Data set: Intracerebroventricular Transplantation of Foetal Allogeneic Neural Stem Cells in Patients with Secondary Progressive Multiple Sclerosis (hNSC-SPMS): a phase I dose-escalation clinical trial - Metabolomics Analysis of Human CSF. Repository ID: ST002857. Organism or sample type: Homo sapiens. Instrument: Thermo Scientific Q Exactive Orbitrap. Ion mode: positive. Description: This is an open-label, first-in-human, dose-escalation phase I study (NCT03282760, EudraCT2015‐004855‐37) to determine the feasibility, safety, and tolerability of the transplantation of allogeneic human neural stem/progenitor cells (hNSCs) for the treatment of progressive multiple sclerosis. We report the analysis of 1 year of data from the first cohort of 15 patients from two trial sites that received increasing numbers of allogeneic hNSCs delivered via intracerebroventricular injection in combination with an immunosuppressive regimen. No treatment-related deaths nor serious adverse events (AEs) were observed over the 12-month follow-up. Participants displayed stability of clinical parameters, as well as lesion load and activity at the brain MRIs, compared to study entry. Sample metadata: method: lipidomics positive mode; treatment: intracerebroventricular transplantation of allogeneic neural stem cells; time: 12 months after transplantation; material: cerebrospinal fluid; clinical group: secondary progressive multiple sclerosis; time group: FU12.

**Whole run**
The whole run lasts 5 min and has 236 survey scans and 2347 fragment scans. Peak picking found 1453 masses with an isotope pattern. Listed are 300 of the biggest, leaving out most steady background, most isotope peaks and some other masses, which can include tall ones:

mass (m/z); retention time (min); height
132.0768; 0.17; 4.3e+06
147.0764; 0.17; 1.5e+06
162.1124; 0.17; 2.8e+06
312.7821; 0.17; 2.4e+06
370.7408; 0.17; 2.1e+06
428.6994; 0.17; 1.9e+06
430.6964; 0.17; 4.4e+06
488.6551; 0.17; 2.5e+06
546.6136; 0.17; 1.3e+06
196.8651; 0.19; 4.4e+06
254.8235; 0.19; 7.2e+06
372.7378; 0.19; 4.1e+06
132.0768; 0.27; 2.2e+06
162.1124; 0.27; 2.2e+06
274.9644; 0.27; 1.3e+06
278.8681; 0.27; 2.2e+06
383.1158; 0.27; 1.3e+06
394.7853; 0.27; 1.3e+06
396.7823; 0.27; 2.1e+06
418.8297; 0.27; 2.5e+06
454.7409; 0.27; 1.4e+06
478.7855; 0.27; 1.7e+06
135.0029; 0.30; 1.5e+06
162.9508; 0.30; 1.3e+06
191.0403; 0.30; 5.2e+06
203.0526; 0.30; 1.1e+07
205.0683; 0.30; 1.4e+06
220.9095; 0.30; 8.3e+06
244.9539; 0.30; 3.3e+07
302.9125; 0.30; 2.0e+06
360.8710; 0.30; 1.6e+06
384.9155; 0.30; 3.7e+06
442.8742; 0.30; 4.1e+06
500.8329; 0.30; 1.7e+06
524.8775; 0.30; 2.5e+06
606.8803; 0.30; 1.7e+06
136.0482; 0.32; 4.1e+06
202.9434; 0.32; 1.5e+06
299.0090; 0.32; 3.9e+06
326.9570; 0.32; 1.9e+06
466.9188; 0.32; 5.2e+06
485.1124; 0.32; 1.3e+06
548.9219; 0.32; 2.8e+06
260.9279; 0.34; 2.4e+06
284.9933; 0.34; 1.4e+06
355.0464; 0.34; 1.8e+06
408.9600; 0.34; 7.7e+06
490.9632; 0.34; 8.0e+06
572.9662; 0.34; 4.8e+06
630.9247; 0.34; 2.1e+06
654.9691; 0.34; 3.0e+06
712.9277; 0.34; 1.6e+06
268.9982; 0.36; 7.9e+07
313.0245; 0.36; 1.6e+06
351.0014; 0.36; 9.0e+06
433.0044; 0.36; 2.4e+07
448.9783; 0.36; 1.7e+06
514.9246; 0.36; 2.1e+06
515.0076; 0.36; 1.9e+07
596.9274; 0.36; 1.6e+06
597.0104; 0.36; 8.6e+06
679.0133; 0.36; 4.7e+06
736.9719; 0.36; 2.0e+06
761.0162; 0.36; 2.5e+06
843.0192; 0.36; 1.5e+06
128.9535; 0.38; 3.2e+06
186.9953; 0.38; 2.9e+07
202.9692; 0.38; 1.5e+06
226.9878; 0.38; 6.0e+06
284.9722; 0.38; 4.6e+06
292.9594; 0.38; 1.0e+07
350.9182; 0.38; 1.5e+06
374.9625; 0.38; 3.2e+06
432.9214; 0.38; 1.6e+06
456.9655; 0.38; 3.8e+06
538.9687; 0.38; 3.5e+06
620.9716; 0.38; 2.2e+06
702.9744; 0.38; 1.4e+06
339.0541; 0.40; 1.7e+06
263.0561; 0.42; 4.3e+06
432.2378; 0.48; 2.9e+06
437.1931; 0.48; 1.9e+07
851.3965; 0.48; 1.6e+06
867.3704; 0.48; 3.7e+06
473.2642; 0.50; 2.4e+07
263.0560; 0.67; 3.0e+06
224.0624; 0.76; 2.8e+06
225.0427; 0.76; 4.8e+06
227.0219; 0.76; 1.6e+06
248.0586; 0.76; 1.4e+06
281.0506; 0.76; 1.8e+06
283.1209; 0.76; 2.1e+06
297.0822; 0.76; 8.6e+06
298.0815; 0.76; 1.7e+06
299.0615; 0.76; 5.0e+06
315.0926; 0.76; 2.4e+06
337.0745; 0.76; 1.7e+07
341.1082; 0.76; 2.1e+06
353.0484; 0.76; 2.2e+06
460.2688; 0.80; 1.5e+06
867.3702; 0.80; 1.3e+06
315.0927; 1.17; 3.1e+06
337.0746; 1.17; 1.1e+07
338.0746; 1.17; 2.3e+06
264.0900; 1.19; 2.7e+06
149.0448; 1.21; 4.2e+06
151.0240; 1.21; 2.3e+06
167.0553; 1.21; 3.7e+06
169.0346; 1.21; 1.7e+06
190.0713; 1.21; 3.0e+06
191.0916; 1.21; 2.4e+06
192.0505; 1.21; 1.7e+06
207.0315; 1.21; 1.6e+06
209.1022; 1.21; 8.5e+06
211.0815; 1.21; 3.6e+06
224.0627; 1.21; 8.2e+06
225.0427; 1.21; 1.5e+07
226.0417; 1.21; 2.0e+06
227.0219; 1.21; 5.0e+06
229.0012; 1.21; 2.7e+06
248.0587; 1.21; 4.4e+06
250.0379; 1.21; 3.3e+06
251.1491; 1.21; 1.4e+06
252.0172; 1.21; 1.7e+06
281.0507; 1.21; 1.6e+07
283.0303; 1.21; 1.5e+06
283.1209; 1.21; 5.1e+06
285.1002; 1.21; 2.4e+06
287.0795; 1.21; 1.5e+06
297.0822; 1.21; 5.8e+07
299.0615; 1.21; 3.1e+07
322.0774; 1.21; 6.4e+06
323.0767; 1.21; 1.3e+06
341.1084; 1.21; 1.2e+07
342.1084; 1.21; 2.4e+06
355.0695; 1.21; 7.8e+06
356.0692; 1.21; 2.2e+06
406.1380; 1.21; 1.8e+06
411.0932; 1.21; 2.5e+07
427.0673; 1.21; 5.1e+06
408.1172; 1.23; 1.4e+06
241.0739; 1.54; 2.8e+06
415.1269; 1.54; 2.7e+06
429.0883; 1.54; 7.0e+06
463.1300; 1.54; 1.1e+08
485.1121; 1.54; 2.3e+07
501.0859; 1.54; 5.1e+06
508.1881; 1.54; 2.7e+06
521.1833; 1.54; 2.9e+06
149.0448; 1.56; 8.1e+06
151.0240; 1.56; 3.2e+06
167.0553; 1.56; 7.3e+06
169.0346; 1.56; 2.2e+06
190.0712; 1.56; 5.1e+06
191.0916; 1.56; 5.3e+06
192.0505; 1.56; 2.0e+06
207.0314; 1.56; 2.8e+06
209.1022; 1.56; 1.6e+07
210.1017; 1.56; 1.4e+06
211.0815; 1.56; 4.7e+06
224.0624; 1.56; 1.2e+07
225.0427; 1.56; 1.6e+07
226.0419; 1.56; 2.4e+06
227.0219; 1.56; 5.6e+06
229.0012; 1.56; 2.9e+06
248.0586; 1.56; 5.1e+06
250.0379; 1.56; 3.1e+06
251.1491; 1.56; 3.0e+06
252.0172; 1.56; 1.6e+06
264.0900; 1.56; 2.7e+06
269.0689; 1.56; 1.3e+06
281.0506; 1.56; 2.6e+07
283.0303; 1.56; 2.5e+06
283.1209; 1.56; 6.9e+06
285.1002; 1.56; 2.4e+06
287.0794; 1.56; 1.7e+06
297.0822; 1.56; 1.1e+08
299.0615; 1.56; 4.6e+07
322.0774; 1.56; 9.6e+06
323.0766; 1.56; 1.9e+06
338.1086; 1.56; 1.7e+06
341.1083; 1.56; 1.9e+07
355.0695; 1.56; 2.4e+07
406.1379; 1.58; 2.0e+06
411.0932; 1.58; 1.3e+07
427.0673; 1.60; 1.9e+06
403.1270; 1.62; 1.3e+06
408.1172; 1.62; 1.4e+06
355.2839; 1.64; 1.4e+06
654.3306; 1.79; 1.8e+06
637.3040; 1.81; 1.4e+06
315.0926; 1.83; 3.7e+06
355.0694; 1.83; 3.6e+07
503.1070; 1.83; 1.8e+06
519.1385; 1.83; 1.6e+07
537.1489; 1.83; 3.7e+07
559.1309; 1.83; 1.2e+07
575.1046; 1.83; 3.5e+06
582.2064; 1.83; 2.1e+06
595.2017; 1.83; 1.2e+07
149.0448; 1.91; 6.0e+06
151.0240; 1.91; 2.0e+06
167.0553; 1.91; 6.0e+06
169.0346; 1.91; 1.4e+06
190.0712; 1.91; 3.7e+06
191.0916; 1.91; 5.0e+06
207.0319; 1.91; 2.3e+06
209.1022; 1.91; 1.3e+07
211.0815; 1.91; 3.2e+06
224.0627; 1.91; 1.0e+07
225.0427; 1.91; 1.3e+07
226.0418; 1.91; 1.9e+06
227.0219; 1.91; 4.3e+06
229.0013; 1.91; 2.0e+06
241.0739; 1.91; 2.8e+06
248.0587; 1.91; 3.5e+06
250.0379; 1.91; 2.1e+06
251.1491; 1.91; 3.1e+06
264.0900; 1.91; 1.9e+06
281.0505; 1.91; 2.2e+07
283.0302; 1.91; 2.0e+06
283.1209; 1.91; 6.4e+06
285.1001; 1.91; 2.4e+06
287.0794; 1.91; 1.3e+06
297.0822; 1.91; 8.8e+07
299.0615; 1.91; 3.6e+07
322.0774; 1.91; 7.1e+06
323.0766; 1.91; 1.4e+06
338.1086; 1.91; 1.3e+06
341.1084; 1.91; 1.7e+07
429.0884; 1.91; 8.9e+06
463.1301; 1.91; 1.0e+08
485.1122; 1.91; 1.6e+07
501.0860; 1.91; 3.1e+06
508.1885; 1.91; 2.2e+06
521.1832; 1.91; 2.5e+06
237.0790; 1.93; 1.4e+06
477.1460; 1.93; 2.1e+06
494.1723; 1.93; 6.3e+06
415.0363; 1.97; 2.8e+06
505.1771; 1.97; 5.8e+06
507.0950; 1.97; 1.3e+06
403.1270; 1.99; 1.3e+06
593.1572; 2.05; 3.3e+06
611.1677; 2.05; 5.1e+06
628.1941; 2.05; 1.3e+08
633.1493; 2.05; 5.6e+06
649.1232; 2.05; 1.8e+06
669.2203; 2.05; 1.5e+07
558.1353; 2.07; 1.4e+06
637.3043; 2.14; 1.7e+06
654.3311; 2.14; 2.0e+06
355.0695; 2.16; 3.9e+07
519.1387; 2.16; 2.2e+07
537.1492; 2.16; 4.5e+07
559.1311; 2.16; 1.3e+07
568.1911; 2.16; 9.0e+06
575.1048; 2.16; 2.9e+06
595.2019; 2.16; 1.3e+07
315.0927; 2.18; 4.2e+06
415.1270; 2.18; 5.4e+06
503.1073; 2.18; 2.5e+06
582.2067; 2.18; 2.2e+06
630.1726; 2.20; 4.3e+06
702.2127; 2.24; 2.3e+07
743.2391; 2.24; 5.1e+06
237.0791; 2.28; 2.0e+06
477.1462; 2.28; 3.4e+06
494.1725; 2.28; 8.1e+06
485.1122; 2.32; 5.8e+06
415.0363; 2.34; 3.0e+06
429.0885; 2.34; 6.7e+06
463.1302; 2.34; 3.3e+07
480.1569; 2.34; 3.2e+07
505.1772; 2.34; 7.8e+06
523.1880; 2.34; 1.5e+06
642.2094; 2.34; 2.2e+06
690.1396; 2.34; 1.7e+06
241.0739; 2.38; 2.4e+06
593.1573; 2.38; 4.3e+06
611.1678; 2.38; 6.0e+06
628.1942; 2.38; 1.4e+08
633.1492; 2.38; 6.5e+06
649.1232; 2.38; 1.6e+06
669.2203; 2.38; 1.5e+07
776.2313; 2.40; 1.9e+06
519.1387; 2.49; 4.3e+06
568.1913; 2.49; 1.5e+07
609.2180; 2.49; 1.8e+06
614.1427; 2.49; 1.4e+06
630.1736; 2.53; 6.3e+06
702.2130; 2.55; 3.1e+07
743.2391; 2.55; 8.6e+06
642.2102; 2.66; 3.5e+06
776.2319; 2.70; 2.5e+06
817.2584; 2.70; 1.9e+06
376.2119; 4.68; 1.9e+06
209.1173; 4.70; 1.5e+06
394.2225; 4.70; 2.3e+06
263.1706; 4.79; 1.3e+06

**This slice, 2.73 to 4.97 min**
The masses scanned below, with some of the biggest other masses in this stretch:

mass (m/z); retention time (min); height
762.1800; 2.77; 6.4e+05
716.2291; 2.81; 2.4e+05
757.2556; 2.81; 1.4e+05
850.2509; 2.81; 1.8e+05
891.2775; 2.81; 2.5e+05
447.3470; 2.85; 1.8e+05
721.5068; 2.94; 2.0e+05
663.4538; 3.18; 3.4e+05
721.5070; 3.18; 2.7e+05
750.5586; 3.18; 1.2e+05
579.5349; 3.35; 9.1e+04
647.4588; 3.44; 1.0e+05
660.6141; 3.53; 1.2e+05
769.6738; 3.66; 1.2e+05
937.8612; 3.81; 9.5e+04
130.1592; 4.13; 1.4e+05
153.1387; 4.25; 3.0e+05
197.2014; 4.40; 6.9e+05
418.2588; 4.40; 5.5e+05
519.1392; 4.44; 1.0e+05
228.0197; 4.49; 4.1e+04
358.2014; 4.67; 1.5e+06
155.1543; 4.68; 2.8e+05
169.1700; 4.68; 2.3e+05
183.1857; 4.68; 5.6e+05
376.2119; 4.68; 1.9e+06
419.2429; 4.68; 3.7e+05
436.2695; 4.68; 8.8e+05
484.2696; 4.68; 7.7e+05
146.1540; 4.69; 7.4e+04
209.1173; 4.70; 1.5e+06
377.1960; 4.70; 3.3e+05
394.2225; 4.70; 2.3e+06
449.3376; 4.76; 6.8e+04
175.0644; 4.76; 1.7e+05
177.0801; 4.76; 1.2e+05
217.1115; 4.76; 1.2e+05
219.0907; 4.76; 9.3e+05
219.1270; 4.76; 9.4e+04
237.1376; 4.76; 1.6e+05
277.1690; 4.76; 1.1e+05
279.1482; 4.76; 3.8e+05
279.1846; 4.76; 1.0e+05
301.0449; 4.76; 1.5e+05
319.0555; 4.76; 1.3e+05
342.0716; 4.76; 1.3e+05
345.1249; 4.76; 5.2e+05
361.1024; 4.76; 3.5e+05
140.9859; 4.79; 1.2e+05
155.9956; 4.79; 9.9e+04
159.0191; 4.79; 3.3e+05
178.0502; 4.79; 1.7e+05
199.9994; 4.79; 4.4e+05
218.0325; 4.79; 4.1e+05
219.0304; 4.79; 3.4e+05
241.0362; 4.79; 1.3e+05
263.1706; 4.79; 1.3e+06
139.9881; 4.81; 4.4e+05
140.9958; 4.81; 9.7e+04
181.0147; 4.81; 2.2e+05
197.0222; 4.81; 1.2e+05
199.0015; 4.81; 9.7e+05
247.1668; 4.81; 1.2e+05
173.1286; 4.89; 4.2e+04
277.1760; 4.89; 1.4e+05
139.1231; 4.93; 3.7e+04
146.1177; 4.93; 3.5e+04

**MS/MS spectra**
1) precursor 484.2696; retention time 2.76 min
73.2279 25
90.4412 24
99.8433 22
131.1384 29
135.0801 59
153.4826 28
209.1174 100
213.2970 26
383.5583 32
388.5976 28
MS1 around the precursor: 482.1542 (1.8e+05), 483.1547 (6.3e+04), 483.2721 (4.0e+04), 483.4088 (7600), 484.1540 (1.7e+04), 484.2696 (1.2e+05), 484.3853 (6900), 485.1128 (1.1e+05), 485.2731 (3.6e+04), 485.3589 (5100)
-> The ion is C28H38NO6+. A better scan would help confirm this. Much of the strong signal is not assigned to this ion.

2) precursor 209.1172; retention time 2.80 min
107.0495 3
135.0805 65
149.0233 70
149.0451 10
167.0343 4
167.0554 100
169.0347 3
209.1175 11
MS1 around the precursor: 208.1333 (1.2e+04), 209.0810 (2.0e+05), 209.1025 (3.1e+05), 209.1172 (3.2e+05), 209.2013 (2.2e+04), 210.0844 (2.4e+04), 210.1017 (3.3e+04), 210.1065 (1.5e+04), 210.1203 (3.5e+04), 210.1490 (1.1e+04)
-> Appears at about the same time as scan 1, which has this ion among its fragments, so it may be a piece broken off in the ion source. Without that clue: Tentative composition C12H17O3+. Possibly formed in the source. Much of the strong signal is not assigned to this ion. The spectrum may be mixed.

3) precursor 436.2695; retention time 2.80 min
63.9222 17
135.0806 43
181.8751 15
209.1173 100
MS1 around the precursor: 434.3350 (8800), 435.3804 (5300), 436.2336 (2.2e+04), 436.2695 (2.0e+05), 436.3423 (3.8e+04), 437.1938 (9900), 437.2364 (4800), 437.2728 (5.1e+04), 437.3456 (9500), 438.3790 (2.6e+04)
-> Tentative composition C24H38NO6+.

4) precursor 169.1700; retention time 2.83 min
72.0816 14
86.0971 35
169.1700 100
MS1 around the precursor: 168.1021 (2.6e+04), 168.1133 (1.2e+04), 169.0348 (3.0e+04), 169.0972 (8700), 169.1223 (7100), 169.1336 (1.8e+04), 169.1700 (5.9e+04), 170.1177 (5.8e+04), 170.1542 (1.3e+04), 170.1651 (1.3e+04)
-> Likely formula C10H20N2 ([M+H]+, ion C10H21N2+). The spectrum may be mixed.
Ranked candidates for C10H20N2 [M+H]+:
  4-Piperidinopiperidine, C1CCN(C2CCNCC2)CC1 (0.10)
  other (0.90)

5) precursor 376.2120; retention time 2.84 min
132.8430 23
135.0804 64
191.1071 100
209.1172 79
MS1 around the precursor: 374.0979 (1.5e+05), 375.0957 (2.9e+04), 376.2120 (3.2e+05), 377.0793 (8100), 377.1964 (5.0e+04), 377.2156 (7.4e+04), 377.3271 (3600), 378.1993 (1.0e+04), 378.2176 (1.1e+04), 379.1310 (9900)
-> [M+NH4]+ of C21H26O5, probably Bisphenol A (2,3-dihydroxypropyl) glycidyl ether, CC(C)(c1ccc(OCC(O)CO)cc1)c1ccc(OCC2CO2)cc1. Likely class: Benzene and substituted derivatives.
Ranked candidates for C21H26O5 [M+NH4]+:
  Bisphenol A (2,3-dihydroxypropyl) glycidyl ether, CC(C)(c1ccc(OCC(O)CO)cc1)c1ccc(OCC2CO2)cc1 (0.88)
  other (0.12)

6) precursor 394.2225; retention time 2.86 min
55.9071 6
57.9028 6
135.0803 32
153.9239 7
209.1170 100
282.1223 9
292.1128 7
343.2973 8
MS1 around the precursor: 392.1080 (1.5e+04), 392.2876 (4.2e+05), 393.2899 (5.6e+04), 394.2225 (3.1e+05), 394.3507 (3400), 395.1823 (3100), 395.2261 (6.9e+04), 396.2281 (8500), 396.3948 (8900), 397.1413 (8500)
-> [M+NH4]+ of C21H28O6, probably Bisphenol A bis(2,3-dihydroxypropyl) ether, CC(C)(c1ccc(OCC(O)CO)cc1)c1ccc(OCC(O)CO)cc1.
Ranked candidates for C21H28O6 [M+NH4]+:
  Bisphenol A bis(2,3-dihydroxypropyl) ether, CC(C)(c1ccc(OCC(O)CO)cc1)c1ccc(OCC(O)CO)cc1 (0.85)
  other (0.15)

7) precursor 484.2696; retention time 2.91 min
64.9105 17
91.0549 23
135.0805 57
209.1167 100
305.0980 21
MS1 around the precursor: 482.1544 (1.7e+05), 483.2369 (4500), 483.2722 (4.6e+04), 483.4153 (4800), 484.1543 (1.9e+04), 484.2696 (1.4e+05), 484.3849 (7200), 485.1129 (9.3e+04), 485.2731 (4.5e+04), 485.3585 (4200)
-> Tentative composition C28H38NO6+. Another ion of the same compound would help confirm this.

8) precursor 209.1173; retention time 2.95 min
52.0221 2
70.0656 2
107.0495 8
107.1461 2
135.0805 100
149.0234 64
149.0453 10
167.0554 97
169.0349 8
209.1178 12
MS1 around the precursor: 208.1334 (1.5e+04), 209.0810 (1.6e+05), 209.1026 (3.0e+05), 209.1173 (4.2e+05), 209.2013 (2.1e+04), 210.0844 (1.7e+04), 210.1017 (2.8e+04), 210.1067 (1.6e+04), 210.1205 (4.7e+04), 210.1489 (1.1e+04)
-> Appears at about the same time as scan 5, which has this ion among its fragments, so it may be a piece formed before the scan. From this scan alone: Fragments: 135.0805 C9H11O+, 107.0495 C7H7O+. The ion is C12H17O3+. Much of the strong signal is not assigned to this ion. The spectrum may be mixed.

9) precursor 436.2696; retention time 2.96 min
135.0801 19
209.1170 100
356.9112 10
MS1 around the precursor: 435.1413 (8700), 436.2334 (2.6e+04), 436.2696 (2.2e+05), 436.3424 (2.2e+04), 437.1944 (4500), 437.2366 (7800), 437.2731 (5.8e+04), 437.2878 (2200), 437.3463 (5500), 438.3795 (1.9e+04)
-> Fragment formulas: 209.1170 C12H17O3+, 135.0801 C9H11O+. Tentative composition C24H38NO6+.

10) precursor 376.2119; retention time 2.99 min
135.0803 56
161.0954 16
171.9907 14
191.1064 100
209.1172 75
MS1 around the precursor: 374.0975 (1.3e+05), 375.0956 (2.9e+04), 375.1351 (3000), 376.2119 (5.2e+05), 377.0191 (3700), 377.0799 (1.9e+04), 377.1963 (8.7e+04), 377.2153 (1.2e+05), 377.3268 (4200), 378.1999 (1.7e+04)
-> Assigned product ions: 209.1172 C12H17O3+, 191.1064 C12H15O2+. [M+NH4]+ of C21H26O5, probably Bisphenol A (2,3-dihydroxypropyl) glycidyl ether, CC(C)(c1ccc(OCC(O)CO)cc1)c1ccc(OCC2CO2)cc1.
Ranked candidates for C21H26O5 [M+NH4]+:
  Bisphenol A (2,3-dihydroxypropyl) glycidyl ether, CC(C)(c1ccc(OCC(O)CO)cc1)c1ccc(OCC2CO2)cc1 (0.88)
  other (0.12)

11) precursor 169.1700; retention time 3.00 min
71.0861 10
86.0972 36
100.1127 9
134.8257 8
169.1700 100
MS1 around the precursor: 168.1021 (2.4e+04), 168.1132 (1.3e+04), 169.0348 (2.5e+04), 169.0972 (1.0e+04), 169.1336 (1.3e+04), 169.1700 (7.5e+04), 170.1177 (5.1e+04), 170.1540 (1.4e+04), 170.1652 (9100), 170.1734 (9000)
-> Likely formula C10H20N2 ([M+H]+, ion C10H21N2+).

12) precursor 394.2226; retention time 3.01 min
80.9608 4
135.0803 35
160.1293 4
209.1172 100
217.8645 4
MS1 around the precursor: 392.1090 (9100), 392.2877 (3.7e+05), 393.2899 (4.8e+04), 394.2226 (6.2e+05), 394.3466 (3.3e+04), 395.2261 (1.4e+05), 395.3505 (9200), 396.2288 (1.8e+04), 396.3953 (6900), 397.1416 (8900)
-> [M+NH4]+ of C21H28O6, probably Bisphenol A bis(2,3-dihydroxypropyl) ether, CC(C)(c1ccc(OCC(O)CO)cc1)c1ccc(OCC(O)CO)cc1.
Ranked candidates for C21H28O6 [M+NH4]+:
  Bisphenol A bis(2,3-dihydroxypropyl) ether, CC(C)(c1ccc(OCC(O)CO)cc1)c1ccc(OCC(O)CO)cc1 (0.89)
  other (0.11)

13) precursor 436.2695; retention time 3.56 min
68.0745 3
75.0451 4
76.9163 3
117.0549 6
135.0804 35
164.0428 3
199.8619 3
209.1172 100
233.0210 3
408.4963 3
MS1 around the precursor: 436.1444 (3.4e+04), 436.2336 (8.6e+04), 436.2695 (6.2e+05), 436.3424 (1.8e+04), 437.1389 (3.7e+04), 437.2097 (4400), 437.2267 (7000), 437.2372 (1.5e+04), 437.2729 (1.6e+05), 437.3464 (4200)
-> [M+NH4]+ of C24H34O6, probably CC(C)OCC(O)COc1ccc(C(C)(C)c2ccc(OCC(O)CO)cc2)cc1.
Ranked candidates for C24H34O6 [M+NH4]+:
  CC(C)OCC(O)COc1ccc(C(C)(C)c2ccc(OCC(O)CO)cc2)cc1 (0.78)
  other (0.22)

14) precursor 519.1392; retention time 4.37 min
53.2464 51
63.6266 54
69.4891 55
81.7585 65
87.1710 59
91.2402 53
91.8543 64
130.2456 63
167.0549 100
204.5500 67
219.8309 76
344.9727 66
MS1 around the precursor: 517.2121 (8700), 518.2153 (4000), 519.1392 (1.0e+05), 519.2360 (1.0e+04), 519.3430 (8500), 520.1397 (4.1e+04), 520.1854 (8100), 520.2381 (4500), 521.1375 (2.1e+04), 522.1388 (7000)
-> Likely siloxane background ion. A better scan would help confirm this.

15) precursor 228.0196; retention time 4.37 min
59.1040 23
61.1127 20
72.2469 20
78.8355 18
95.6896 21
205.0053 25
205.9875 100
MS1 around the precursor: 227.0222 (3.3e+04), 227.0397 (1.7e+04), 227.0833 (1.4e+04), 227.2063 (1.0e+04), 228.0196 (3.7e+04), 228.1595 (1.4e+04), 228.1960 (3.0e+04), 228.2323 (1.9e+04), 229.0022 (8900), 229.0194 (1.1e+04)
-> Likely inorganic or metal-containing ion. A better scan would help confirm this. The spectrum may be mixed.

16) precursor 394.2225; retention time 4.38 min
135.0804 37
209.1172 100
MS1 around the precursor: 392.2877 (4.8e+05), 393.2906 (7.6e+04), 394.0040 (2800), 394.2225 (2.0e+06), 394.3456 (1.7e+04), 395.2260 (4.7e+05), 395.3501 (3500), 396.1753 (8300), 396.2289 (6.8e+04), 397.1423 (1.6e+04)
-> [M+NH4]+ of C21H28O6, probably Bisphenol A bis(2,3-dihydroxypropyl) ether, CC(C)(c1ccc(OCC(O)CO)cc1)c1ccc(OCC(O)CO)cc1.
Ranked candidates for C21H28O6 [M+NH4]+:
  Bisphenol A bis(2,3-dihydroxypropyl) ether, CC(C)(c1ccc(OCC(O)CO)cc1)c1ccc(OCC(O)CO)cc1 (0.89)
  other (0.11)

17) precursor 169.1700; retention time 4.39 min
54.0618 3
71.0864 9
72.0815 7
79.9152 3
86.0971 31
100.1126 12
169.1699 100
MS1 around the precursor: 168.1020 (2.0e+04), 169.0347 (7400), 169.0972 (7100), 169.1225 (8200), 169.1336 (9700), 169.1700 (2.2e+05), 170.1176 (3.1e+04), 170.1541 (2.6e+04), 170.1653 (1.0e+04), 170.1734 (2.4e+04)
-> The ion is C10H21N2+.

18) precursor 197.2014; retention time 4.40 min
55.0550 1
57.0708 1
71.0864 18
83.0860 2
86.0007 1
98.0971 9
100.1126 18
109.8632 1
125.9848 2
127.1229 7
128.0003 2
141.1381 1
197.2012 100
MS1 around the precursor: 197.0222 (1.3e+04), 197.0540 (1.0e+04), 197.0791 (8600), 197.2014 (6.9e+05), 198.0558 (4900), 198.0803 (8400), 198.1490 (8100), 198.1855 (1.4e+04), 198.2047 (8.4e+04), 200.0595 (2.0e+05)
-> Fragment formulas: 100.1126 C6H14N+, 98.0971 C6H12N+, 71.0864 C5H11+. The ion is C12H25N2+.

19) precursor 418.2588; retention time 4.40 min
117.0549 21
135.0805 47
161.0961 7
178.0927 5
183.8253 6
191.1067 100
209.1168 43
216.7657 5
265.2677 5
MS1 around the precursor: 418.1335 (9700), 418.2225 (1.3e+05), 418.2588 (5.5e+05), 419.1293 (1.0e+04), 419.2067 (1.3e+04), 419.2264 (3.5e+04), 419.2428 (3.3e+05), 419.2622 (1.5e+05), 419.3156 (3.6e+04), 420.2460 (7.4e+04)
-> Fragment formulas: 191.1067 C12H15O2+, 135.0805 C9H11O+. Likely formula C24H32O5 ([M+NH4]+, ion C24H36NO5+).
Ranked candidates for C24H32O5 [M+NH4]+:
  CCCOCC(O)COc1ccc(C(C)(C)c2ccc(OCC3CO3)cc2)cc1 (0.27)
  CC(C)OCC(O)COc1ccc(C(C)(C)c2ccc(OCC3CO3)cc2)cc1 (in silico) (0.16)
  other (0.57)

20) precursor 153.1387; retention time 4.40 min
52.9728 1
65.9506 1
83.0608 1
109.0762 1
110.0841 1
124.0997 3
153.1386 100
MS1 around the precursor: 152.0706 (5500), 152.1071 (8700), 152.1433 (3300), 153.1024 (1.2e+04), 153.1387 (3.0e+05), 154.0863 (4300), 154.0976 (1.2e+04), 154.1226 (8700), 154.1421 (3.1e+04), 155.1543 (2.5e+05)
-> The ion is C9H17N2+.

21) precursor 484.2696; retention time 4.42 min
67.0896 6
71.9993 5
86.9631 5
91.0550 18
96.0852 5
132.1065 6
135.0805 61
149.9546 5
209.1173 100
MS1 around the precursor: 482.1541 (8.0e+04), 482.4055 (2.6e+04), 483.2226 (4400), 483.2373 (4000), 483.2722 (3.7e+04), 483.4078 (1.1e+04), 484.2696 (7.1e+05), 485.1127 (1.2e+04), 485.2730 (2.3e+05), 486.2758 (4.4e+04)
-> Likely formula C28H34O6 ([M+NH4]+, ion C28H38NO6+).
Ranked candidates for C28H34O6 [M+NH4]+:
  CC(C)(c1ccc(OCC(O)CO)cc1)c1ccc(OCC(O)COCc2ccccc2)cc1 (in silico) (0.22)
  other (0.78)

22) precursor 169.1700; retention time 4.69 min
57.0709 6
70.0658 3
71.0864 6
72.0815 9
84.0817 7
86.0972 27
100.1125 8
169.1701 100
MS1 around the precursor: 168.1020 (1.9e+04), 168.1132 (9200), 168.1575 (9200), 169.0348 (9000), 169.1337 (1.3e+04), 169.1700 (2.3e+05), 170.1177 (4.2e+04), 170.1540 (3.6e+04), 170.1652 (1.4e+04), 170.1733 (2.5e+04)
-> The ion is C10H21N2+.

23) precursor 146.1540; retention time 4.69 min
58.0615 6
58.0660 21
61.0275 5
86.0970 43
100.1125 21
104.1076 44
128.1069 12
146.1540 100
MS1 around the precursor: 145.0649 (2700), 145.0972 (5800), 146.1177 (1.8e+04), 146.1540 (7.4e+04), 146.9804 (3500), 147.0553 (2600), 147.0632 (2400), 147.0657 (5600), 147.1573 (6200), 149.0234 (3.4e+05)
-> Assigned product ions: 104.1076 C5H14NO+, 86.0970 C5H12N+. Likely formula C8H19NO ([M+H]+, ion C8H20NO+). Likely class: Organonitrogen compounds.
Ranked candidates for C8H19NO [M+H]+:
  N-ethyl-N-propylpropan-1-amine oxide, CCC[N+]([O-])(CC)CCC (0.31)
  CCCC[N+](C)([O-])CCC (in silico) (0.06)
  other (0.63)

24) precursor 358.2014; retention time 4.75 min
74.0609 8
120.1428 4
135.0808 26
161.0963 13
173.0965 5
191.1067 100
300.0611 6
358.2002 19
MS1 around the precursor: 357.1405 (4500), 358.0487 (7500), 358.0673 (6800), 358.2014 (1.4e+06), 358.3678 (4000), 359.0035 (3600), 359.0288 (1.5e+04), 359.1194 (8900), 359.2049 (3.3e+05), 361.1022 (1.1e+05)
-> The ion is C21H28NO4+. Likely class: Benzene and substituted derivatives.

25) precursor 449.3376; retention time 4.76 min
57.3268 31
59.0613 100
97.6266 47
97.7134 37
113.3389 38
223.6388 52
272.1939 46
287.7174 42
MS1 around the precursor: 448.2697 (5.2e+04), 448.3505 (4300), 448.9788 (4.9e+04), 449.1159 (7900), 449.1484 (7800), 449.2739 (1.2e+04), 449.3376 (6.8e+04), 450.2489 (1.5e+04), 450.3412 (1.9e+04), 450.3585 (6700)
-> Tentative composition C26H45N2O4+. Much of the strong signal is not assigned to this ion. The spectrum may be mixed.

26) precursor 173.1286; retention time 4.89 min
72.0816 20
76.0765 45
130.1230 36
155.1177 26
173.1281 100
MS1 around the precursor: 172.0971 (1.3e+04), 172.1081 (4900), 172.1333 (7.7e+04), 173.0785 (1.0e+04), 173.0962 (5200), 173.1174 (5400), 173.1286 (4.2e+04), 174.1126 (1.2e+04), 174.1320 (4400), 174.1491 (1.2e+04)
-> Assigned product ions: 155.1177 C8H15N2O+, 130.1230 C7H16NO+, 76.0765 C3H10NO+, 72.0816 C4H10N+. The ion is C8H17N2O2+.

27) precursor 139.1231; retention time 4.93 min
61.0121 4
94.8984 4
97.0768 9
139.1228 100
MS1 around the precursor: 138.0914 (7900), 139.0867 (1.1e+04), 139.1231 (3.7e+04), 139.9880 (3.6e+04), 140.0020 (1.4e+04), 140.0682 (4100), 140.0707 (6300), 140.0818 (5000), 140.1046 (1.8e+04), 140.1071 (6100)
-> The ion is C8H15N2+.
Ranked candidates:
  3,5-dimethyl-1-(propan-2-yl)-1H-pyrazole, Cc1cc(C)n(C(C)C)n1 as [M+H]+ (0.15)
  1,2-dimethyl-3-propylimidazol-1-ium, CCCn1cc[n+](C)c1C as [M]+ (0.04)
  other (0.81)

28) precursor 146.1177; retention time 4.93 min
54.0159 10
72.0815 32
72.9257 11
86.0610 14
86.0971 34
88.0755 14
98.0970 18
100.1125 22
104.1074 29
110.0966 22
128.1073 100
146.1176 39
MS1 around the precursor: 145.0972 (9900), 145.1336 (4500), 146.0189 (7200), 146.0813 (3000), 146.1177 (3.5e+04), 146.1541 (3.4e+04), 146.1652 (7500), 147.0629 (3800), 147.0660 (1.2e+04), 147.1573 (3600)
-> The ion is C7H16NO2+.

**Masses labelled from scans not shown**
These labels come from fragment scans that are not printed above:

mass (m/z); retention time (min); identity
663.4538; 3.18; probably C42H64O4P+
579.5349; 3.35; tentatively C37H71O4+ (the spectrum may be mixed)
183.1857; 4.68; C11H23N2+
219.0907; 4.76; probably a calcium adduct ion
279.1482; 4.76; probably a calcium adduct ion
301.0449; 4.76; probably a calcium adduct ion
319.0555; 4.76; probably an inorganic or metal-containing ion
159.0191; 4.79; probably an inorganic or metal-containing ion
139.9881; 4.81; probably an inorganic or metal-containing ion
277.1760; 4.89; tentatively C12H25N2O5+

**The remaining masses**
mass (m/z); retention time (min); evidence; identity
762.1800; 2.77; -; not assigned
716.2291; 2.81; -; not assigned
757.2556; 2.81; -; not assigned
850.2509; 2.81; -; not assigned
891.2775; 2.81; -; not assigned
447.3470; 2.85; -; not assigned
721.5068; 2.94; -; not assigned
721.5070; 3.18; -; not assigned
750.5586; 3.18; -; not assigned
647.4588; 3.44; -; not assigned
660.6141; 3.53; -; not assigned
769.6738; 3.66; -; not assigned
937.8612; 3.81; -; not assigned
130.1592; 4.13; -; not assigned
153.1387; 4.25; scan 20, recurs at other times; C9H17N2+ (perhaps background, or a peak's tail)
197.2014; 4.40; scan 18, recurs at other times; C12H25N2+ (perhaps background, or a peak's tail)
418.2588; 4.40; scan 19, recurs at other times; probably C24H32O5 [M+NH4]+ (perhaps background, or a peak's tail)
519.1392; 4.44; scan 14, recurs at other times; probably a siloxane background ion (perhaps background, or a peak's tail)
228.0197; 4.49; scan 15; probably an inorganic or metal-containing ion
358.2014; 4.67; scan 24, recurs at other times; C21H28NO4+ (perhaps background, or a peak's tail)
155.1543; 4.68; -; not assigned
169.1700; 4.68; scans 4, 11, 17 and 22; probably C10H20N2 [M+H]+ (the spectrum may be mixed)
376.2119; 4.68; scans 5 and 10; likely Bisphenol A (2,3-dihydroxypropyl) glycidyl ether, C21H26O5 [M+NH4]+, usually a lab contaminant
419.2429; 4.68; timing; probably [M+H]+ of the molecule that gives 436.2695 (C24H34O6), usually a lab contaminant
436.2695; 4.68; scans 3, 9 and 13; likely CC(C)OCC(O)COc1ccc(C(C)(C)c2ccc(OCC(O)CO)cc2)cc1, C24H34O6 [M+NH4]+, usually a lab contaminant
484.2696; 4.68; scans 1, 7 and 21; probably C28H34O6 [M+NH4]+
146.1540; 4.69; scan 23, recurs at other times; probably C8H19NO [M+H]+ (perhaps background, or a peak's tail)
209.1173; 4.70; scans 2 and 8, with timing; C12H17O3+, probably an in-source fragment of the molecule that gives 394.2225 (likely Bisphenol A bis(2,3-dihydroxypropyl) ether), usually a lab contaminant
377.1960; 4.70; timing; probably [M+H]+ of the molecule that gives 394.2225 (likely Bisphenol A bis(2,3-dihydroxypropyl) ether), usually a lab contaminant
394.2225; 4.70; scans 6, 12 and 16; likely Bisphenol A bis(2,3-dihydroxypropyl) ether, C21H28O6 [M+NH4]+, usually a lab contaminant
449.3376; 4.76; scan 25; tentatively C26H45N2O4+ (the spectrum may be mixed)
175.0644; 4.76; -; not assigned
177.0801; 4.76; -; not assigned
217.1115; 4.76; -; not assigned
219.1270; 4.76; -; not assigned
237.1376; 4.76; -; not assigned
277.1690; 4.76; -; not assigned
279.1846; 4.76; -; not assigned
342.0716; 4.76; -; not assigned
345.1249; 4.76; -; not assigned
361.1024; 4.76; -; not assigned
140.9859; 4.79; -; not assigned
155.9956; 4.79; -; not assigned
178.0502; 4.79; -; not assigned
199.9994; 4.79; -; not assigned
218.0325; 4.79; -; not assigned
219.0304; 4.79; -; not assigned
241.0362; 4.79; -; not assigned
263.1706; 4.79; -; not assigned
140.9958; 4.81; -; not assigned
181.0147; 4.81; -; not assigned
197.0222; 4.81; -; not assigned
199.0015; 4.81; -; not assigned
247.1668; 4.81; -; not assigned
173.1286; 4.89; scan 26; C8H17N2O2+
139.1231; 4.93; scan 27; C8H15N2+
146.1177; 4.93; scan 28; C7H16NO2+

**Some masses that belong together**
- At 4.68 min, 2 masses probably come from one molecule, likely CC(C)OCC(O)COc1ccc(C(C)(C)c2ccc(OCC(O)CO)cc2)cc1 (C24H34O6), usually a lab contaminant: 436.2695 [M+NH4]+ and 419.2429 [M+H]+.
- At 4.70 min, 3 masses probably come from one molecule, likely Bisphenol A bis(2,3-dihydroxypropyl) ether (C21H28O6), usually a lab contaminant: 394.2225 [M+NH4]+, 377.1960 [M+H]+ and 209.1173 fragment.